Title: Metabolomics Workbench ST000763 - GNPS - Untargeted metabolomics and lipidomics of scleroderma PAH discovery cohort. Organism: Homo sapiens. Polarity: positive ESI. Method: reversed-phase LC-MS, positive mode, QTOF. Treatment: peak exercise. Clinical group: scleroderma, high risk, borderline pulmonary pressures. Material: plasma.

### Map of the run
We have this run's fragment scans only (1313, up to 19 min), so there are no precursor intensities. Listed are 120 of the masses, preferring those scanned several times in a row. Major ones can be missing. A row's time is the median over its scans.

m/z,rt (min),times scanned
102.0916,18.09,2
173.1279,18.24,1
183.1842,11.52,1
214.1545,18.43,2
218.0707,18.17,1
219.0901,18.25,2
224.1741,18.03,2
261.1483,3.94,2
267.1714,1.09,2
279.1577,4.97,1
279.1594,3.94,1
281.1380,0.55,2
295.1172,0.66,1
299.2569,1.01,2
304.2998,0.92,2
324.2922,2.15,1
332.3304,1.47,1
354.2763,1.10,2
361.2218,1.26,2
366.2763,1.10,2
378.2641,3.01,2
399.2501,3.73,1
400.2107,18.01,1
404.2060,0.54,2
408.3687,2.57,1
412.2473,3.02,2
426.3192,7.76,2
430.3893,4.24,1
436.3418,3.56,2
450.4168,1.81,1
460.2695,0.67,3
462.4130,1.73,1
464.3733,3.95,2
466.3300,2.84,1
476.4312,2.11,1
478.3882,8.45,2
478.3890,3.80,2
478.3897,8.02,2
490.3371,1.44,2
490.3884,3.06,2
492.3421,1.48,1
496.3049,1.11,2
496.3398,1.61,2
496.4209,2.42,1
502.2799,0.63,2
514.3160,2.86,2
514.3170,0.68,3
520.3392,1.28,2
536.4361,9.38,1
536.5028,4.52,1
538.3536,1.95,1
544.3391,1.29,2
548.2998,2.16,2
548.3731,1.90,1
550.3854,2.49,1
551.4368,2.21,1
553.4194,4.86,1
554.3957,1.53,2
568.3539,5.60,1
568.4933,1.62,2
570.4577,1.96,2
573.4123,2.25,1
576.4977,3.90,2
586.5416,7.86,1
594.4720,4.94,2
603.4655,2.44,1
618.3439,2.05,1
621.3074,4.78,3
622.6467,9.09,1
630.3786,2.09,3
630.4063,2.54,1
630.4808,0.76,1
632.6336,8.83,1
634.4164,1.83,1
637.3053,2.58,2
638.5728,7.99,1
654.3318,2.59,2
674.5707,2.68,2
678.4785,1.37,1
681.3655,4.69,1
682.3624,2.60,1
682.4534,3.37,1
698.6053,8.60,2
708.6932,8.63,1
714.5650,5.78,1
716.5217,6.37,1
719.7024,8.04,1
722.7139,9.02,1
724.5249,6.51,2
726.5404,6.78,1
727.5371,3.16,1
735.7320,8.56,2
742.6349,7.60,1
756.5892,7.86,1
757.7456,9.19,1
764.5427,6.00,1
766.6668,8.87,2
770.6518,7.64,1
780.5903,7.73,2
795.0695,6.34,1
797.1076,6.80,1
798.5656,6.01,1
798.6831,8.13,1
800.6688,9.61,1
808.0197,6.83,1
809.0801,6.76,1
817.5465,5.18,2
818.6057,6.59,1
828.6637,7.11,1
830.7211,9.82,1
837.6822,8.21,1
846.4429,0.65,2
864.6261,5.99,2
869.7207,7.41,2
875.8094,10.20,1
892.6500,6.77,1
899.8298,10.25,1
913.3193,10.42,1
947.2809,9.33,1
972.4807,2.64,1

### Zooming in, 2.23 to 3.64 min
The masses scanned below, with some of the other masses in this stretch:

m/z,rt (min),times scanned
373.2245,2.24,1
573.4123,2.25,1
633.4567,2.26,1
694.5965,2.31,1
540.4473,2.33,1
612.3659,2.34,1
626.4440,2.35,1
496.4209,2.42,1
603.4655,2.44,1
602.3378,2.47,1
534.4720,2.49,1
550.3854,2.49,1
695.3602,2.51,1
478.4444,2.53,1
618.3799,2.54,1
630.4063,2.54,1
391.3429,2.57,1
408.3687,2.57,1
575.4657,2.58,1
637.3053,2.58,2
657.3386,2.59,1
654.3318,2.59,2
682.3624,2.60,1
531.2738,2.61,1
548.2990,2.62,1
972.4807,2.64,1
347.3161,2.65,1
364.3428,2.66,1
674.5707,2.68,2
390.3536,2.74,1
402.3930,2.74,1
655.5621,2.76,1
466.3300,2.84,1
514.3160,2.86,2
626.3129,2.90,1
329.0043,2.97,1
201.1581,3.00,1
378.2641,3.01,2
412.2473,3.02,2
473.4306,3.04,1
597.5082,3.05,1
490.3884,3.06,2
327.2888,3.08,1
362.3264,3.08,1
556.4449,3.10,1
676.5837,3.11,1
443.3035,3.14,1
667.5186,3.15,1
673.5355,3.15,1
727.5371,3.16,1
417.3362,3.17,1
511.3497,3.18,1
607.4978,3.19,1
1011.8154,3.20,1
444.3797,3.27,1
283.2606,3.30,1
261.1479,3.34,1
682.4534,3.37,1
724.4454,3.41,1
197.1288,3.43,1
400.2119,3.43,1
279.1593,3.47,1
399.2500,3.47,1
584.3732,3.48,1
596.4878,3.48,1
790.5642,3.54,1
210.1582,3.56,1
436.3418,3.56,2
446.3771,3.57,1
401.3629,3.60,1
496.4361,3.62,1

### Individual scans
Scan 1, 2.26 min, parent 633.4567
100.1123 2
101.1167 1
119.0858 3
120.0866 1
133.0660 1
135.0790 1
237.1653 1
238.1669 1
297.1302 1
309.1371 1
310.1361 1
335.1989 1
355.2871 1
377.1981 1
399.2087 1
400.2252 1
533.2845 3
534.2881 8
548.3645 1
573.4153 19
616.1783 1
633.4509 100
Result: Tentative composition C32H66NaO10+. This ion alone may not settle the call.

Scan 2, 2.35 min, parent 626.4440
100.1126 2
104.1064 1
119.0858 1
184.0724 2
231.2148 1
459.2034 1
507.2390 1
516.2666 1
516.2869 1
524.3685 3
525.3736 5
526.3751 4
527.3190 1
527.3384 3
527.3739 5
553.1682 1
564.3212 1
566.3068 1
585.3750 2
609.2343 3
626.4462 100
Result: Fragments with one fitting formula: 119.0858 C9H11+, 104.1064 C5H14NO+, 100.1126 C6H14N+. Possible markers: 104.1064 (choline). Formula: undetermined. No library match.

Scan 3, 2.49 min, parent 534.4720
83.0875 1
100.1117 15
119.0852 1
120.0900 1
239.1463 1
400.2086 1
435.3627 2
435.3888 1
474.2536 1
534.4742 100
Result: Fragments with one fitting formula: 119.0852 C9H11+, 100.1117 C6H14N+. Ranked ion formulas (unconfirmed): C30H64NO6+, score 0.41. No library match.

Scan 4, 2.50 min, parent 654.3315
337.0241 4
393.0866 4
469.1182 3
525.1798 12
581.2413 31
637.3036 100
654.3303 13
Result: Tentatively CC(C)(C)c1ccc(OP2(=O)OCC3(CO2)COP(=O)(Oc2ccc(C(C)(C)C)cc2C(C)(C)C)OC3)c(C(C)(C)C)c1 (C33H50O8P2, [M+NH4]+). Estimated probability 0.63.
Peak assignments: 393.0866 C15H23O8P2+; 525.1798 C25H35O8P2+ (C8H19N lost); 581.2413 C29H43O8P2+ (C4H11N lost); 637.3036 C33H51O8P2+ (NH3 lost); 654.3303 precursor
Candidates for C33H50O8P2 [M+NH4]+, with the chance of each: CC(C)(C)c1ccc(OP2(=O)OCC3(CO2)COP(=O)(Oc2ccc(C(C)(C)C)cc2C(C)(C)C)OC3)c(C(C)(C)C)c1: 63%; not listed: 37%

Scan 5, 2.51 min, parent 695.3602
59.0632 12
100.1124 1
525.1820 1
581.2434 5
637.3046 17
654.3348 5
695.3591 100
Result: Tentative composition C35H57N2O8P2+. This ion alone may not settle the call. Estimated probability 0.65.
Peak assignments: 100.1124 C6H14N+; 525.1820 C25H35O8P2+ (C10H22N2 lost); 581.2434 C29H43O8P2+ (C6H14N2 lost); 637.3046 C33H51O8P2+ (C2H6N2 lost); 654.3348 C33H54NO8P2+ (C2H3N lost); 695.3591 precursor

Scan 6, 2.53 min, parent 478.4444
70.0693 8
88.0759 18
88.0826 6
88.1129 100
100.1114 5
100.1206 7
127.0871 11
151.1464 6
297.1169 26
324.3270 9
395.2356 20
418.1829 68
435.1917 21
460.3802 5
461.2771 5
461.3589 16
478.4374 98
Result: Fragments with one fitting formula: 127.0871 C6H11N2O+, 88.1129 C5H14N+, 88.0759 C4H10NO+. Formula: undetermined. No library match.

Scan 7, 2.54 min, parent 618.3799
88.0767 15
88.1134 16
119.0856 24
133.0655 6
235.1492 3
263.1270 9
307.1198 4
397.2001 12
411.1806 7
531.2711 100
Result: Fragments with one fitting formula: 119.0856 C9H11+, 88.0767 C4H10NO+. Formula: undetermined. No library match.

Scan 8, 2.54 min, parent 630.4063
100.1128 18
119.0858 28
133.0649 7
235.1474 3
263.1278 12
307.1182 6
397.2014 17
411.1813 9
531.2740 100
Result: Fragments with one fitting formula: 119.0858 C9H11+, 100.1128 C6H14N+. Formula: undetermined. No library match.

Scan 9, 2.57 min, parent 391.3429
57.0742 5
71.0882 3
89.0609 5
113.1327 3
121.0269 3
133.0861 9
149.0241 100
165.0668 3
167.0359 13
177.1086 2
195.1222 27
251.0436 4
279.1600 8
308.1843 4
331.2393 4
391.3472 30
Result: Composition C22H47O5+; not identified further. This scan alone may not settle the call.

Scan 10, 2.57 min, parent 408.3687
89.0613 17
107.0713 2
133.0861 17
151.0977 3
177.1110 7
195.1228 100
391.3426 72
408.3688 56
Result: [M+NH4]+ of C22H46O5; a weak lead is 2-[2-[2-(2-tetradecoxyethoxy)ethoxy]ethoxy]ethanol, CCCCCCCCCCCCCCOCCOCCOCCOCCO or something close to it. Estimated probability 0.51. Likely class: Organooxygen compounds.
Peak assignments: 195.1228 C8H19O5+; 391.3426 C22H47O5+ (NH3 lost); 408.3688 precursor

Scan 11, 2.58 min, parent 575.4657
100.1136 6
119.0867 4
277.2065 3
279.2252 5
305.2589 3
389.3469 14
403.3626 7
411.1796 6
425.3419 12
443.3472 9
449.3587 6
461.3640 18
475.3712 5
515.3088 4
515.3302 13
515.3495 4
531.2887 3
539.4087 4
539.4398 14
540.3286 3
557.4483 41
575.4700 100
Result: Tentative composition C36H63O5+. This scan alone may not settle the call.

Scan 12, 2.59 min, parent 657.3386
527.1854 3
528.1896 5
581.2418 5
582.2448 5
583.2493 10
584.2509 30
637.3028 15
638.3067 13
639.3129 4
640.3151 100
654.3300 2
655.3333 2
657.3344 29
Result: Precursor loses NH3 to 640.3151. Ranked ion formulas (unconfirmed): C37H49F3N2O3P+, score 0.09. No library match.

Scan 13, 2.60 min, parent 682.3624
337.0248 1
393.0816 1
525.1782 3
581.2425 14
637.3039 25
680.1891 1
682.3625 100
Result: Precursor loses C2H7N to 637.3039. Ranked ion formulas (unconfirmed): C35H56NO10S+, score 0.24. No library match.

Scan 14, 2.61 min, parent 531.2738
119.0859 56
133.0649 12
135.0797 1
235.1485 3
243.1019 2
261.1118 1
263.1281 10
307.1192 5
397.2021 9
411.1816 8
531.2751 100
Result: Tentative composition C33H39O6+. This ion alone may not settle the call. Estimated probability 0.88.
Peak assignments: 119.0859 C9H11+; 133.0649 C9H9O+; 235.1485 C18H19+; 263.1281 C15H19O4+; 307.1192 C16H19O6+; 397.2021 C24H29O5+ (C9H10O lost); 411.1816 C24H27O6+ (C9H12 lost); 531.2751 precursor

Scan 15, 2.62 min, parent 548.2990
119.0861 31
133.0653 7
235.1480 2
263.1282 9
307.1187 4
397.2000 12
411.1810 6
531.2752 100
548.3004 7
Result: Ion C33H42NO6+, likely [M+NH4]+ of C33H38O6; structure open. Estimated probability 0.90.
Peak assignments: 119.0861 C9H11+; 133.0653 C9H9O+; 263.1282 C15H19O4+; 397.2000 C24H29O5+ (C9H13NO lost); 411.1810 C24H27O6+ (C9H15N lost); 531.2752 C33H39O6+ (NH3 lost); 548.3004 precursor

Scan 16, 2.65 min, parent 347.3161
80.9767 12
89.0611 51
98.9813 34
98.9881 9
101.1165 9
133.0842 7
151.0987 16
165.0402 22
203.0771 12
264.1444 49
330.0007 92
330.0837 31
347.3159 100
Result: Composition C20H43O4+; not identified further. This scan alone may not settle the call.

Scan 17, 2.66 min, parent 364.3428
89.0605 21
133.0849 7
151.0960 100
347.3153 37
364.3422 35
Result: [M+NH4]+ of C20H42O4; probably 2-[2-(2-tetradecoxyethoxy)ethoxy]ethanol, CCCCCCCCCCCCCCOCCOCCOCCO or a near isomer. Estimated probability 0.72. Likely class: Organooxygen compounds.
Peak assignments: 151.0960 C6H15O4+; 347.3153 C20H43O4+ (NH3 lost); 364.3422 precursor

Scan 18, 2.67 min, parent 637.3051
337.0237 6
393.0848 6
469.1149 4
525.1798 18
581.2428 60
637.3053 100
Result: Elutes with scan 4, and the two masses fit one molecule, C33H50O8P2, as [M+NH4]+ there and [M+H]+ here. So this ion is probably C33H51O8P2+.
Peak assignments: 337.0237 C11H15O8P2+; 393.0848 C15H23O8P2+; 525.1798 C25H35O8P2+ (C8H16 lost); 581.2428 C29H43O8P2+ (C4H8 lost); 637.3053 precursor

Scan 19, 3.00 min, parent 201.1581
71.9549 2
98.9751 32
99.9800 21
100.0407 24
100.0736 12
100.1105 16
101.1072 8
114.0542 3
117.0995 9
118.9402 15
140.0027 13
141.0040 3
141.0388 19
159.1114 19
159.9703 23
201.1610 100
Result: Precursor loses C3H6 to 159.1114. Fragments with one fitting formula: 114.0542 C5H8NO2+, 101.1072 C5H13N2+. Formula: undetermined. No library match.

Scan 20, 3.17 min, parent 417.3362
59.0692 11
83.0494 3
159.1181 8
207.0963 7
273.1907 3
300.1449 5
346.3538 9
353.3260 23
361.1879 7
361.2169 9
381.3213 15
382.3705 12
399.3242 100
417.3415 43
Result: Ion C27H45O3+, likely [M+H]+ of C27H44O3; structure open. Estimated probability 0.86.
Peak assignments: 399.3242 C27H43O2+ (H2O lost); 417.3415 precursor

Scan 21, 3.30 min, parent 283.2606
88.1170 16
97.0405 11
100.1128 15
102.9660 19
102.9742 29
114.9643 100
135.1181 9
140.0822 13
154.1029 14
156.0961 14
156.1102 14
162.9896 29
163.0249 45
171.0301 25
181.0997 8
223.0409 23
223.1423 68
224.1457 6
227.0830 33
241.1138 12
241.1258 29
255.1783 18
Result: Formula: undetermined. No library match.

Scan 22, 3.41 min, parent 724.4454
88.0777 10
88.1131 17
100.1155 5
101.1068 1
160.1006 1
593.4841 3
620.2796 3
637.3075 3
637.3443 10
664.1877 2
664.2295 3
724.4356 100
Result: Fragments with one fitting formula: 101.1068 C5H13N2+, 88.1131 C5H14N+. Formula: undetermined. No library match.

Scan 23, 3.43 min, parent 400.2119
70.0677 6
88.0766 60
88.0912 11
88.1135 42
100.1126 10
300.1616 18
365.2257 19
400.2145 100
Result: Fragments with one fitting formula: 100.1126 C6H14N+, 88.0766 C4H10NO+. Formula: undetermined. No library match.

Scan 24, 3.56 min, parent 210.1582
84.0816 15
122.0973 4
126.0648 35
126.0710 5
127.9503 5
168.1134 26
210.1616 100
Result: Fragments with one fitting formula: 84.0816 C5H10N+. Possible markers: 84.0816 (lysine or pipecolate immonium). Formula: undetermined. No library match.

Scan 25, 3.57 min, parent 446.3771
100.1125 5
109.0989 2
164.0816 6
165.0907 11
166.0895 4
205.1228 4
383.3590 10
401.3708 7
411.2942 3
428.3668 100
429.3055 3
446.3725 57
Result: Precursor loses H2O to 428.3668. Ranked ion formulas (unconfirmed): C25H53NO3P+, score 0.12. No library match.

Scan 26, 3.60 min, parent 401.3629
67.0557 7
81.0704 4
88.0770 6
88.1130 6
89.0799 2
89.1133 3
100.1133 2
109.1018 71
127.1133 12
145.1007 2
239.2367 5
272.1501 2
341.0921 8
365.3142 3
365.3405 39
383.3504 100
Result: Ion C24H49O4+, likely [M+H]+ of C24H48O4; structure open. Estimated probability 0.99. Likely class: Fatty Acyls.
Peak assignments: 109.1018 C8H13+; 239.2367 C16H31O+ (C8H18O3 lost); 365.3405 C24H45O2+ (2 H2O lost); 383.3504 C24H47O3+ (H2O lost)

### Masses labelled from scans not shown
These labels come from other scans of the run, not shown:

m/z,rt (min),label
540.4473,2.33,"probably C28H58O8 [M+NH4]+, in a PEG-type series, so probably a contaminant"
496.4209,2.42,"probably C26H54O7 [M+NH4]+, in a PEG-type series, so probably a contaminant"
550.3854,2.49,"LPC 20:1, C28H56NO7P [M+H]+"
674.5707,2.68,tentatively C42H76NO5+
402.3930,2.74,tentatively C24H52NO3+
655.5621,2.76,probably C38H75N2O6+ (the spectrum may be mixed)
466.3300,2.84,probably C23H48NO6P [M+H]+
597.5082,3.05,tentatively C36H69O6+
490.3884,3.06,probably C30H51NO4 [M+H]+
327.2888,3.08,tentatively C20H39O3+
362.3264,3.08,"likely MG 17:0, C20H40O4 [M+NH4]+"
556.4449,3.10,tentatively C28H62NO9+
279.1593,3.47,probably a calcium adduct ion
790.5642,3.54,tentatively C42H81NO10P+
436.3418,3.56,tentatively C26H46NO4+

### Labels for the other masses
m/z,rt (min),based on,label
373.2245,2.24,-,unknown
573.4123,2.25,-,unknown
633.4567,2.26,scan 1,tentatively C32H66NaO10+
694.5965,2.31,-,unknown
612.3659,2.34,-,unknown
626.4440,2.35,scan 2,unknown
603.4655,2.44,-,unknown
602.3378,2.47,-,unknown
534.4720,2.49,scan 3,unknown
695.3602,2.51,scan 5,tentatively C35H57N2O8P2+
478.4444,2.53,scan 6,unknown
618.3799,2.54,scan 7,unknown
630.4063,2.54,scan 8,unknown
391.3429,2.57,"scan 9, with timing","probably [M+H]+ of the molecule that gives 408.3687 (C22H46O5), usually a lab contaminant"
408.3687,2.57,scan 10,"tentatively 2-[2-[2-(2-tetradecoxyethoxy)ethoxy]ethoxy]ethanol or an isomer, C22H46O5 [M+NH4]+, usually a lab contaminant"
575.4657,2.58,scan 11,tentatively C36H63O5+
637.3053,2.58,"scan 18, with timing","probably [M+H]+ of the molecule that gives 654.3318 (C33H50O8P2), usually a lab contaminant"
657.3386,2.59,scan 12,unknown
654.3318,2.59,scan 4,"tentatively CC(C)(C)c1ccc(OP2(=O)OCC3(CO2)COP(=O)(Oc2ccc(C(C)(C)C)cc2C(C)(C)C)OC3)c(C(C)(C)C)c1, C33H50O8P2 [M+NH4]+, usually a lab contaminant"
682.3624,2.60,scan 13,unknown
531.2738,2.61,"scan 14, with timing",probably [M+H]+ of the molecule that gives 548.2990 (C33H38O6)
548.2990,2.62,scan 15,probably C33H38O6 [M+NH4]+
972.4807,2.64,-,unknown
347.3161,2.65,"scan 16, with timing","probably [M+H]+ of the molecule that gives 364.3428 (likely 2-[2-(2-tetradecoxyethoxy)ethoxy]ethanol or an isomer), usually a lab contaminant"
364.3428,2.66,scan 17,"likely 2-[2-(2-tetradecoxyethoxy)ethoxy]ethanol or an isomer, C20H42O4 [M+NH4]+, usually a lab contaminant"
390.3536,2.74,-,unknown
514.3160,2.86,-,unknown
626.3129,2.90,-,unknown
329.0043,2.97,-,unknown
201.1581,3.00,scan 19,unknown
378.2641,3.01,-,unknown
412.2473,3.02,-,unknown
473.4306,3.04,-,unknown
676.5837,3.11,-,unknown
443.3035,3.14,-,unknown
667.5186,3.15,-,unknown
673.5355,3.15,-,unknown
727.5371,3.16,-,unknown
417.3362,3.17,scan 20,probably C27H44O3 [M+H]+
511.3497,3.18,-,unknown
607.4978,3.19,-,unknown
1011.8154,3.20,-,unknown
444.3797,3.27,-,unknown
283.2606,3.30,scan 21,unknown
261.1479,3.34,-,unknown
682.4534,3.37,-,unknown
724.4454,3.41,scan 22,unknown
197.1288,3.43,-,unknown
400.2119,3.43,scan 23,unknown
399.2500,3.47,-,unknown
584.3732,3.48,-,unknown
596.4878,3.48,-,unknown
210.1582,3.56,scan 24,unknown
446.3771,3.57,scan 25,unknown
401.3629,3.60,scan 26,probably C24H48O4 [M+H]+
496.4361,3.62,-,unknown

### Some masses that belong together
- At 2.57 min, 2 masses probably come from one molecule, tentatively 2-[2-[2-(2-tetradecoxyethoxy)ethoxy]ethoxy]ethanol or an isomer (C22H46O5), usually a lab contaminant: 408.3687 [M+NH4]+ and 391.3429 [M+H]+.
- At 2.59 min, 2 masses probably come from one molecule, tentatively CC(C)(C)c1ccc(OP2(=O)OCC3(CO2)COP(=O)(Oc2ccc(C(C)(C)C)cc2C(C)(C)C)OC3)c(C(C)(C)C)c1 (C33H50O8P2), usually a lab contaminant: 654.3318 [M+NH4]+ and 637.3053 [M+H]+.
- At 2.62 min, 2 masses probably come from one molecule, C33H38O6: 548.2990 [M+NH4]+ and 531.2738 [M+H]+.
- At 2.66 min, 2 masses probably come from one molecule, likely 2-[2-(2-tetradecoxyethoxy)ethoxy]ethanol or an isomer (C20H42O4), usually a lab contaminant: 364.3428 [M+NH4]+ and 347.3161 [M+H]+.